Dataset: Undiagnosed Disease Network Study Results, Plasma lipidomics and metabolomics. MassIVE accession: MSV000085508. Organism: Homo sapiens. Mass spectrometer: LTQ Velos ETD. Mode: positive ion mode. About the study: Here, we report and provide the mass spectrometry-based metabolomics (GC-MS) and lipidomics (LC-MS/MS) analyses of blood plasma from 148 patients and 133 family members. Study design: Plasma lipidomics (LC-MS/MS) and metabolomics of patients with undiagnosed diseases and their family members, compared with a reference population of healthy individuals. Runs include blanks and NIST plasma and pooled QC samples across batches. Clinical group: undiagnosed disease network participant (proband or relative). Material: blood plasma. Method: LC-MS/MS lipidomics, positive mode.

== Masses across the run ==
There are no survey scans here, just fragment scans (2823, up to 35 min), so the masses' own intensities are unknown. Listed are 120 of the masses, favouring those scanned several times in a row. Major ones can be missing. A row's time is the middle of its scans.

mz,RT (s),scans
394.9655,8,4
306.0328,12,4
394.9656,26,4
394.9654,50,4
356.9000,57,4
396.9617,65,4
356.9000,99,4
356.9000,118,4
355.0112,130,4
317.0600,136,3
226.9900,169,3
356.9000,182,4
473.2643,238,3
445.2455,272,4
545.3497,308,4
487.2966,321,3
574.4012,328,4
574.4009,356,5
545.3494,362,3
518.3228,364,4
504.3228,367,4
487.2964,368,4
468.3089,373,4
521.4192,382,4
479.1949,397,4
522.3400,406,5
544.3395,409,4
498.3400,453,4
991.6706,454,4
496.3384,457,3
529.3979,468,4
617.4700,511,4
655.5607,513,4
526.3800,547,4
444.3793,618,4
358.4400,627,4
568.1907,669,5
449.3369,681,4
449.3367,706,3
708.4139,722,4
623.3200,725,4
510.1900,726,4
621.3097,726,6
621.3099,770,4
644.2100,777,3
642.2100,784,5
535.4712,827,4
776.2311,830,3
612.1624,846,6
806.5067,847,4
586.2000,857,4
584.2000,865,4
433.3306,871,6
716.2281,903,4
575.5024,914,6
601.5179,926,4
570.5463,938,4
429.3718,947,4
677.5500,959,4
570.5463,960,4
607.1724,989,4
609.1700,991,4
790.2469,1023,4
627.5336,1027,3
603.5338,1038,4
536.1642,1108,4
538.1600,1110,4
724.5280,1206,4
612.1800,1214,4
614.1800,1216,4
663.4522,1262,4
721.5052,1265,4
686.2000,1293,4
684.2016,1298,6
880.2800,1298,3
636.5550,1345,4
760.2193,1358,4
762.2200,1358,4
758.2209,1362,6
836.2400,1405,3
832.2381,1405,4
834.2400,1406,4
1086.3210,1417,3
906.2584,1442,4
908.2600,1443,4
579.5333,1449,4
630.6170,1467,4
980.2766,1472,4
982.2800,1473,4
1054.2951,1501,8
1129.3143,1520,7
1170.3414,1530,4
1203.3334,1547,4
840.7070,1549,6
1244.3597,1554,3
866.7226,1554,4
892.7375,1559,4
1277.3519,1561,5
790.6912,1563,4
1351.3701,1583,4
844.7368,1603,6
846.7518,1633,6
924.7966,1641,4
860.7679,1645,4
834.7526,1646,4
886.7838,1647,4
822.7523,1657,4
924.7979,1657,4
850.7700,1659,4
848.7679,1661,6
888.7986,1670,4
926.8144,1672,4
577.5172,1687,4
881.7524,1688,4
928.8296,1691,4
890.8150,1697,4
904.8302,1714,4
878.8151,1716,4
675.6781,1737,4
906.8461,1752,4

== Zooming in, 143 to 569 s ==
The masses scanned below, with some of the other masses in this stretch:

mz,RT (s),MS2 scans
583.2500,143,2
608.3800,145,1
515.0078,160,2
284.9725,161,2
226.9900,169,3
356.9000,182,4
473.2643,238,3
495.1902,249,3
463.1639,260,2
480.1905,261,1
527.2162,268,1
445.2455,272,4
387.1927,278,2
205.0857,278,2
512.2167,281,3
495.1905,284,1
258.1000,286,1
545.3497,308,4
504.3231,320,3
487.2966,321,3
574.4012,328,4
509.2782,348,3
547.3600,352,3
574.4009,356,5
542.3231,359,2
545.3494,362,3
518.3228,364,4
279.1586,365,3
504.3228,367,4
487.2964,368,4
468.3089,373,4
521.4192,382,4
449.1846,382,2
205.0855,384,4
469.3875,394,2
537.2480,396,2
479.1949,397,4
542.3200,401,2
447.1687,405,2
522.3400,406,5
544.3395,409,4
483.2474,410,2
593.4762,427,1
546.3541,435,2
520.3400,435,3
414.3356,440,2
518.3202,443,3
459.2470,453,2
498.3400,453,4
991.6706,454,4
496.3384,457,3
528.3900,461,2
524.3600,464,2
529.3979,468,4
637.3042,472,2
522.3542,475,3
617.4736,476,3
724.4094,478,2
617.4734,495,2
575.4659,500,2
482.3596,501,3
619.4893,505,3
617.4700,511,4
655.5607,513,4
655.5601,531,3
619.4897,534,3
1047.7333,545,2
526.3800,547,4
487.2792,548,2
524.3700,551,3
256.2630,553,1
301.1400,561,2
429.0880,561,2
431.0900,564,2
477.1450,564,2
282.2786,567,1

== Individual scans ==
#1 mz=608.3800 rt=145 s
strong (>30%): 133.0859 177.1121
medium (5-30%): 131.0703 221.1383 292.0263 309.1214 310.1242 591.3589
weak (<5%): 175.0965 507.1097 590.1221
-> Best structure, with high confidence: HO-PEG13-OH, OCCOCCOCCOCCOCCOCCOCCOCCOCCOCCOCCOCCOCCO (C26H54O14, [M+NH4]+).
Peak formulas, by exact mass:
- 131.0703 C6H11O3+
- 133.0859 C6H13O3+ from *CCOCCOCCO
- 175.0965 C8H15O4+
- 177.1121 C8H17O4+ from *CCOCCOCCOCCO
- 221.1383 C10H21O5+ from *CCOCCOCCOCCOCCO
- 591.3589 C26H55O14+ loss of NH3
Chance of each structure for C26H54O14 [M+NH4]+:
- HO-PEG13-OH, OCCOCCOCCOCCOCCOCCOCCOCCOCCOCCOCCOCCOCCO (91%)
- not listed (9%)

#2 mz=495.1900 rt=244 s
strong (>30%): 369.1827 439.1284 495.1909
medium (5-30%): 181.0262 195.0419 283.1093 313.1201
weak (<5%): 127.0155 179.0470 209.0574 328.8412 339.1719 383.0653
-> Neutral losses: C4H8 to 439.1284. Ranked ion formulas (unconfirmed): C21H37O9P2+ 0.75. Top candidate: [M+H]+ of C21H36O9P2. Under C21H37O9P2+: peaks explained: 439.1284 C17H29O9P2+, 369.1827 C19H30O5P+, 313.1201 C15H22O5P+, 283.1093 C14H20O4P+, 209.0574 C7H14O5P+, 195.0419 C6H12O5P+, 181.0262 C5H10O5P+, 179.0470 C6H12O4P+.

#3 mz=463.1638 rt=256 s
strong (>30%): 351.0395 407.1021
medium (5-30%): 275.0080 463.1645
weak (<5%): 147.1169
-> Neutral losses: C4H8 to 407.1021. Ranked ion formulas (unconfirmed): C21H27N4O6S+ 0.29.

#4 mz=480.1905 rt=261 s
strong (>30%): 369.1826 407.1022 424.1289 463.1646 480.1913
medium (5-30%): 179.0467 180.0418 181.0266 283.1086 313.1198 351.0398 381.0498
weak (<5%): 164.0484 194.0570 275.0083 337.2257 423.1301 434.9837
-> Neutral losses: NH3 to 463.1646, C4H8 to 424.1289.

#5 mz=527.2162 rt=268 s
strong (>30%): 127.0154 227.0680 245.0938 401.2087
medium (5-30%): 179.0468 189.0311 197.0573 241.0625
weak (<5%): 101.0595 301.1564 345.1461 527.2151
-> Ion C22H41O10P2+, likely [M+H]+ of C22H40O10P2; structure open.
Peak formulas, by exact mass:
- 127.0154 C2H8O4P+
- 179.0468 C6H12O4P+
- 189.0311 C7H10O4P+
- 197.0573 C6H14O5P+
- 227.0680 C7H16O6P+
- 241.0625 C11H14O4P+
- 245.0938 C11H18O4P+
- 401.2087 C20H34O6P+ loss of C2H7O4P
- 527.2151 C22H41O10P2+ (precursor)
Chance of each structure for C22H40O10P2 [M+H]+:
- COP(=O)(OC)OCC(CO)(CO)COP(=O)(OC)Oc1ccc(C(C)(C)C)cc1C(C)(C)C (in silico) (14%)
- not listed (86%)

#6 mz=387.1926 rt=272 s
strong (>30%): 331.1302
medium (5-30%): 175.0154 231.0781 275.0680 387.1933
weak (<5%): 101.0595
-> Neutral losses: C4H8 to 331.1302. Ranked ion formulas (unconfirmed): C19H32O6P+ 0.50.

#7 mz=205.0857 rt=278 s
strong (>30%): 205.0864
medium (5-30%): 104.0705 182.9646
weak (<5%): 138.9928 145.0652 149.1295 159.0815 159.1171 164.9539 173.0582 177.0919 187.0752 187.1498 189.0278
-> Ion formula probably C12H13O3+.

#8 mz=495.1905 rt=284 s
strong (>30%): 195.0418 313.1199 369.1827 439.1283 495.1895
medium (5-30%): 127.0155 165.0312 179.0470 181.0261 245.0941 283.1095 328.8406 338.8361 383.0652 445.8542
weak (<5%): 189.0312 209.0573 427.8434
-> Neutral losses: C4H8 to 439.1283. Ranked ion formulas (unconfirmed): C21H37O9P2+ 0.38.

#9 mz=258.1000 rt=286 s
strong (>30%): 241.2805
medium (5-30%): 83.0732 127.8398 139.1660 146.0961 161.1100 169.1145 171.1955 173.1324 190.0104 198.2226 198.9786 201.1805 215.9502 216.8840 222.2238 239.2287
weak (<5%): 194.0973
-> Low-mass fragments fit 146.0961 C10H12N+.

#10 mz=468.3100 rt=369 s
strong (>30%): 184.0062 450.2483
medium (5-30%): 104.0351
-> Ion formula probably C22H47NO7P+. This scan alone may not settle the call. Some main peaks are unassigned, so the spectrum may be mixed.

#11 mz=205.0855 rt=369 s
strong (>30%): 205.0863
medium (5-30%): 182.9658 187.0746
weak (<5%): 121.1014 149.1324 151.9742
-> Ion C12H13O3+, likely [M+H]+ of C12H12O3; structure open.

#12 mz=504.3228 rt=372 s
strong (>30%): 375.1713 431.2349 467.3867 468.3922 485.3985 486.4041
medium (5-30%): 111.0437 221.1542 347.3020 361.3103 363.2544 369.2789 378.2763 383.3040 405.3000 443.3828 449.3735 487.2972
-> Tentatively CC(C)(C)c1cc2c(c(C(C)(C)C)c1)OP(=O)(O)Oc1c(cc(C(C)(C)C)cc1C(C)(C)C)C2 (C29H43O4P, [M+NH4]+).

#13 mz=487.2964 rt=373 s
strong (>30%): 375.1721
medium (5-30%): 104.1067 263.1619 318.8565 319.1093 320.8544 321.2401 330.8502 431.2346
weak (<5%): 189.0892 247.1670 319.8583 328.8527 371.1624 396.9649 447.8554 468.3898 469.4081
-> Appears at about the same time as scan 12, and together they fit one molecule, C29H43O4P, as [M+NH4]+ there and [M+H]+ here. The ion is then C29H44O4P+.
Peak formulas, by exact mass:
- 319.1093 C17H20O4P+ loss of C12H24
- 375.1721 C21H28O4P+ loss of C8H16
- 431.2346 C25H36O4P+ loss of C4H8
Chance of each structure for C29H43O4P [M+H]+:
- CC(C)(C)c1cc2c(c(C(C)(C)C)c1)OP(=O)(O)Oc1c(cc(C(C)(C)C)cc1C(C)(C)C)C2 (43%)
- CC(C)(C)c1ccc2c(C(C)(C)C)c1Cc1c(C(C)(C)C)ccc(c1C(C)(C)C)OP(=O)(O)O2 (3%)
- COP1(=O)Oc2c(cc(C(C)(C)C)cc2C(C)(C)C)-c2cc(C(C)(C)C)cc(C(C)(C)C)c2O1 (3%)
- CC(C)(C)c1cc2c(c(C(C)(C)C)c1)Cc1c(cc(C(C)(C)C)cc1C(C)(C)C)OP(=O)(O)O2 (3%)
- not listed (48%)

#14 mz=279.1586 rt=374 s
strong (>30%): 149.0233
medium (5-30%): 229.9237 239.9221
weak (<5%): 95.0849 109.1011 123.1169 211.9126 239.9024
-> Ion C16H23O4+, likely [M+H]+ of C16H22O4; structure open.
Peak formulas, by exact mass:
- 149.0233 C8H5O3+ loss of C8H18O

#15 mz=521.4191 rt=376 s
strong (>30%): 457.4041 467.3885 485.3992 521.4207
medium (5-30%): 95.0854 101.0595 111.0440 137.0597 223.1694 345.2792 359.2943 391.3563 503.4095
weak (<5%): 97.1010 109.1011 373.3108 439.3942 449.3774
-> Ion formula probably C32H57O5+.
Peak formulas, by exact mass:
- 95.0854 C7H11+
- 97.1010 C7H13+
- 101.0595 C5H9O2+
- 109.1011 C8H13+
- 111.0440 C6H7O2+
- 137.0597 C8H9O2+
- 223.1694 C14H23O2+
- 345.2792 C23H37O2+ loss of C9H20O3
- 359.2943 C24H39O2+ loss of C8H18O3
- 373.3108 C25H41O2+ loss of C7H16O3
- 391.3563 C26H47O2+ loss of C6H10O3
- 439.3942 C31H51O+
- 449.3774 C32H49O+
- 457.4041 C31H53O2+ loss of CH2O2 + H2O
- 467.3885 C32H51O2+ loss of 3 H2O
- 485.3992 C32H53O3+ loss of 2 H2O
- 503.4095 C32H55O4+ loss of H2O
- 521.4207 C32H57O5+ (precursor)

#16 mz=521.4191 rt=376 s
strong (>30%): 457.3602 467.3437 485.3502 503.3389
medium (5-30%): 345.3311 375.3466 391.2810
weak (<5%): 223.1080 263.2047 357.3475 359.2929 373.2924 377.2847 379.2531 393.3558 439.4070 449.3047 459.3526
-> Ion formula probably C32H57O5+. This scan alone may not settle the call. Some main peaks are unassigned, so the spectrum may be mixed.

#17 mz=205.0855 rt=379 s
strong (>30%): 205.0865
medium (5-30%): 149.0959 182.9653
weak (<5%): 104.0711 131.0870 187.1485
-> Ion formula probably C12H13O3+.

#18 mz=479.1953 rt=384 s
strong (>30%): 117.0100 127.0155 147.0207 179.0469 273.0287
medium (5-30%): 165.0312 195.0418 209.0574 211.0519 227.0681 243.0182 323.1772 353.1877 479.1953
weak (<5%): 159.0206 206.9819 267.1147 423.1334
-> Ion C21H37O8P2+, likely [M+H]+ of C21H36O8P2; structure open.
Peak formulas, by exact mass:
- 127.0155 C2H8O4P+
- 147.0207 C5H8O3P+
- 165.0312 C5H10O4P+
- 179.0469 C6H12O4P+
- 195.0418 C6H12O5P+
- 206.9819 C2H9O7P2+
- 209.0574 C7H14O5P+
- 211.0519 C10H12O3P+
- 243.0182 C6H13O6P2+
- 273.0287 C7H15O7P2+
- 323.1772 C18H28O3P+ loss of C3H9O5P
- 353.1877 C19H30O4P+ loss of C2H7O4P
- 423.1334 C17H29O8P2+ loss of C4H8
- 479.1953 C21H37O8P2+ (precursor)
Chance of each structure for C21H36O8P2 [M+H]+:
- COP(=O)(OC)OCC1(CO)COP(Oc2ccc(C(C)(C)C)cc2C(C)(C)C)OC1 (in silico) (13%)
- not listed (87%)

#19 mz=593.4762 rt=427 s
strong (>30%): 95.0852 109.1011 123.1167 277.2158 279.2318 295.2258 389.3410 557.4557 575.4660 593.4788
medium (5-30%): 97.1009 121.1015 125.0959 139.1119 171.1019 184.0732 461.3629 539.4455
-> Ion formula C36H65O6+; adduct and structure open.
Peak formulas, by exact mass:
- 95.0852 C7H11+
- 97.1009 C7H13+
- 109.1011 C8H13+
- 121.1015 C9H13+
- 123.1167 C9H15+
- 125.0959 C8H13O+
- 139.1119 C9H15O+
- 171.1019 C9H15O3+
- 277.2158 C18H29O2+
- 279.2318 C18H31O2+
- 295.2258 C18H31O3+
- 389.3410 C26H45O2+
- 461.3629 C29H49O4+ loss of C7H16O2
- 539.4455 C36H59O3+ loss of 3 H2O
- 557.4557 C36H61O4+ loss of 2 H2O
- 575.4660 C36H63O5+ loss of H2O
- 593.4788 C36H65O6+ (precursor)

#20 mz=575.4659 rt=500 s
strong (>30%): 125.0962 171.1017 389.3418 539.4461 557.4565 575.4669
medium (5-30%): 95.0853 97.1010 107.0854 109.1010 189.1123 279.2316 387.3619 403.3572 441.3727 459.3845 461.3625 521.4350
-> Ion formula C36H63O5+; adduct and structure open.
Peak formulas, by exact mass:
- 95.0853 C7H11+
- 97.1010 C7H13+
- 107.0854 C8H11+
- 109.1010 C8H13+
- 125.0962 C8H13O+
- 171.1017 C9H15O3+
- 189.1123 C9H17O4+
- 279.2316 C18H31O2+
- 387.3619 C27H47O+ loss of C9H16O4
- 389.3418 C26H45O2+ loss of C10H18O3
- 403.3572 C27H47O2+ loss of C9H16O3
- 441.3727 C30H49O2+ loss of C6H14O3
- 459.3845 C30H51O3+ loss of C6H12O2
- 461.3625 C29H49O4+ loss of C7H14O
- 521.4350 C36H57O2+ loss of 3 H2O
- 539.4461 C36H59O3+ loss of 2 H2O
- 557.4565 C36H61O4+ loss of H2O
- 575.4669 C36H63O5+ (precursor)

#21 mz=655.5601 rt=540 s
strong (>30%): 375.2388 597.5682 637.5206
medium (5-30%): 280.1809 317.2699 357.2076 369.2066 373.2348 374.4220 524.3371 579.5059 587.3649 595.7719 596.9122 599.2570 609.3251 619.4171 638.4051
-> Ion formula probably C38H75N2O6+. This scan alone may not settle the call. Some main peaks are unassigned, so the spectrum may be mixed.

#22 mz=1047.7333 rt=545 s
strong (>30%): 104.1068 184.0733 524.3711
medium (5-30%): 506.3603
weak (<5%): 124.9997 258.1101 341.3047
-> Ion formula C52H109N2O14P2+; adduct and structure open. Class: Glycerophospholipids.
Peak formulas, by exact mass:
- 104.1068 C5H14NO+
- 184.0733 C5H15NO4P+

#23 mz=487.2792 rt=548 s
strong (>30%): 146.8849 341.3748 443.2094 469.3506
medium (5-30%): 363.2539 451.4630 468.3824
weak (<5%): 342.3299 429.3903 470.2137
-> Ion formula probably C23H45NaO7P+. This scan alone may not settle the call. Some main peaks are unassigned, so the spectrum may be mixed.

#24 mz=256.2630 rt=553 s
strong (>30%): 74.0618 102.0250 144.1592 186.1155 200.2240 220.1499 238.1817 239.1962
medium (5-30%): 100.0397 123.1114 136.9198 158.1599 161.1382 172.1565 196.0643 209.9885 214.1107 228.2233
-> Ion formula probably C16H34NO+. Some main peaks are unassigned, so the spectrum may be mixed.

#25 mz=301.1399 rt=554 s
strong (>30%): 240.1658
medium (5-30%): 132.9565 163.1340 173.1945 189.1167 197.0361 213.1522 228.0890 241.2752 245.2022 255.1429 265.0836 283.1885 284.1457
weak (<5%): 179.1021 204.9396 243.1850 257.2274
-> Ion formula probably C16H22NaO4+. This scan alone may not settle the call. Some main peaks are unassigned, so the spectrum may be mixed.

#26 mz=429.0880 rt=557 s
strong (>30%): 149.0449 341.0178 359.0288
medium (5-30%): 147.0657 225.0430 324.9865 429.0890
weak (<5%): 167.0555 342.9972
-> Reads as siloxane background ion.

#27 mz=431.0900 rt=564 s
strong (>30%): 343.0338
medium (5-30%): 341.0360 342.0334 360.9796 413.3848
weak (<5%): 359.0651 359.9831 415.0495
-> Reads as inorganic or metal-containing ion. This scan alone may not settle the call.

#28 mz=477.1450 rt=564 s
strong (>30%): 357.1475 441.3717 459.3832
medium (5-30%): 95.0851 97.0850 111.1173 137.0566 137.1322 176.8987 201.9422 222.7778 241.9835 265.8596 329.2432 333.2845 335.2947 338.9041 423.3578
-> Low-mass fragments fit 137.1322 C10H17+, 111.1173 C8H15+, 95.0851 C7H11+.

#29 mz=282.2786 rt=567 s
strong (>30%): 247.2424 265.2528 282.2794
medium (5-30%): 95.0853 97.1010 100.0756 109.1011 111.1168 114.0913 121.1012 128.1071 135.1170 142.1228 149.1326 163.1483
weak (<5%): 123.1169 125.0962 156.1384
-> Tentatively the lipid FA 18:1 amide (C18H35NO, [M+H]+).
Peak formulas, by exact mass:
- 95.0853 C7H11+ loss of C11H25NO
- 97.1010 C7H13+ loss of C11H23NO
- 100.0756 C5H10NO+ loss of C13H26
- 109.1011 C8H13+ loss of C10H23NO
- 111.1168 C8H15+ loss of C10H21NO
- 114.0913 C6H12NO+ loss of C12H24
- 121.1012 C9H13+
- 123.1169 C9H15+ loss of C9H21NO
- 125.0962 C8H13O+ loss of C10H23N
- 128.1071 C7H14NO+ loss of C11H22
- 135.1170 C10H15+
- 142.1228 C8H16NO+ loss of C10H20
- 149.1326 C11H17+
- 156.1384 C9H18NO+ loss of C9H18
- 247.2424 C18H31+ loss of H2O + NH3
- 265.2528 C18H33O+ loss of NH3
- 282.2794 C18H36NO+ (precursor)

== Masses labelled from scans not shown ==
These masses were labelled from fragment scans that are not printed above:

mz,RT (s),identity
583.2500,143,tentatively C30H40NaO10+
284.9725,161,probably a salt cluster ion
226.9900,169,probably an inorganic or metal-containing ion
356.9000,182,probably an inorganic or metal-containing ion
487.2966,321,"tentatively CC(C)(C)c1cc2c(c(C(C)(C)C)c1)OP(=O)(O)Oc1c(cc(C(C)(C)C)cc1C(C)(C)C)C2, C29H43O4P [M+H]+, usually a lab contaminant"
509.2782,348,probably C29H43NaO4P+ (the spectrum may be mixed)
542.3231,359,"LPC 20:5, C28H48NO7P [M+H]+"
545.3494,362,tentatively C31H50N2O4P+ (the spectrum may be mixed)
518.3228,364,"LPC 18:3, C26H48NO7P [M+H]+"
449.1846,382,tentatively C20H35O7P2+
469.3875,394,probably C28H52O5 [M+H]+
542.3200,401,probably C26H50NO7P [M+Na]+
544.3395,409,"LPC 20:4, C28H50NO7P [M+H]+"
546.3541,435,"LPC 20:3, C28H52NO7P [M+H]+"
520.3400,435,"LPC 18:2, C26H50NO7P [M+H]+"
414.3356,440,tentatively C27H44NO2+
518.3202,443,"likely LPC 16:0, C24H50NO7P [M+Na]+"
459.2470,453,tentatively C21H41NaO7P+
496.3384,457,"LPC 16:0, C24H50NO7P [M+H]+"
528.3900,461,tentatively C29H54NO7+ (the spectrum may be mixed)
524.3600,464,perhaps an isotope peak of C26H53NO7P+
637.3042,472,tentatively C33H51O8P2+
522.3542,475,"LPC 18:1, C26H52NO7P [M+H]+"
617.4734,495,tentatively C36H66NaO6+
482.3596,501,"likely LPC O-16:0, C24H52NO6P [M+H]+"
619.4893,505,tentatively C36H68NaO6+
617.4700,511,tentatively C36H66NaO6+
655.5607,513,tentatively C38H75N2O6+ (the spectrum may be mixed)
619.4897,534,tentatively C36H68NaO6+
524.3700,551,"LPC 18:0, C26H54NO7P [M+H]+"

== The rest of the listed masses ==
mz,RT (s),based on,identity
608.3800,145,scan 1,"HO-PEG13-OH, C26H54O14 [M+NH4]+, usually a lab contaminant"
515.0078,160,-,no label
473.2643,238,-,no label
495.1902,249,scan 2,no label
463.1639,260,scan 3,no label
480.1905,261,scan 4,no label
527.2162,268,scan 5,probably C22H40O10P2 [M+H]+
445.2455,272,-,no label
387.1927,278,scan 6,no label
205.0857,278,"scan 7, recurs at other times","tentatively C12H13O3+ (perhaps background, or a peak's tail)"
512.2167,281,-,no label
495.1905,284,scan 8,no label
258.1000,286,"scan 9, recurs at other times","no label (perhaps background, or a peak's tail)"
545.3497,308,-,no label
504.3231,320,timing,"probably [M+NH4]+ of the molecule that gives 487.2966 (C29H43O4P), usually a lab contaminant"
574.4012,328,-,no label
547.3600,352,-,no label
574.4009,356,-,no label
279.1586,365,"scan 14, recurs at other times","probably C16H22O4 [M+H]+ (perhaps background, or a peak's tail)"
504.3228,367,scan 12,"tentatively CC(C)(C)c1cc2c(c(C(C)(C)C)c1)OP(=O)(O)Oc1c(cc(C(C)(C)C)cc1C(C)(C)C)C2, C29H43O4P [M+NH4]+, usually a lab contaminant"
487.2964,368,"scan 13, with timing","probably [M+H]+ of the molecule that gives 504.3228 (C29H43O4P), usually a lab contaminant"
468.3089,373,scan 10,tentatively C22H47NO7P+ (the spectrum may be mixed)
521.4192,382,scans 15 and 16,tentatively C32H57O5+
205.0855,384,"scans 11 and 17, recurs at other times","probably C12H12O3 [M+H]+ (perhaps background, or a peak's tail)"
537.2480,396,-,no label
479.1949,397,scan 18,probably C21H36O8P2 [M+H]+
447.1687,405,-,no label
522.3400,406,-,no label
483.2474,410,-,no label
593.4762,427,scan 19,C36H65O6+
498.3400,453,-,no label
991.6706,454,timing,probably [2M+H]+ of the molecule that gives 496.3384 (LPC 16:0)
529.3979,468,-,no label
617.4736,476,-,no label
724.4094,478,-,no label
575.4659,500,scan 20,C36H63O5+
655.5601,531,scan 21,tentatively C38H75N2O6+ (the spectrum may be mixed)
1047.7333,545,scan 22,C52H109N2O14P2+
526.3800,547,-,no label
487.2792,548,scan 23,tentatively C23H45NaO7P+ (the spectrum may be mixed)
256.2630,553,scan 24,tentatively C16H34NO+ (the spectrum may be mixed)
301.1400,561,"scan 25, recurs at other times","tentatively C16H22NaO4+ (the spectrum may be mixed) (perhaps background, or a peak's tail)"
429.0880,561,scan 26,probably a siloxane background ion
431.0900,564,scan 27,probably an inorganic or metal-containing ion
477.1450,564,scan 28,no label
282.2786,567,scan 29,"tentatively FA 18:1 amide, C18H35NO [M+H]+, usually a lab contaminant"

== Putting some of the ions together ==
- At 321 s, 2 masses probably come from one molecule, tentatively CC(C)(C)c1cc2c(c(C(C)(C)C)c1)OP(=O)(O)Oc1c(cc(C(C)(C)C)cc1C(C)(C)C)C2 (C29H43O4P), usually a lab contaminant: 487.2966 [M+H]+ and 504.3231 [M+NH4]+.
- At 367 s, 2 masses probably come from one molecule, tentatively CC(C)(C)c1cc2c(c(C(C)(C)C)c1)OP(=O)(O)Oc1c(cc(C(C)(C)C)cc1C(C)(C)C)C2 (C29H43O4P), usually a lab contaminant: 504.3228 [M+NH4]+ and 487.2964 [M+H]+.
- At 457 s, 2 masses probably come from one molecule, LPC 16:0 (C24H50NO7P): 496.3384 [M+H]+ and 991.6706 [2M+H]+.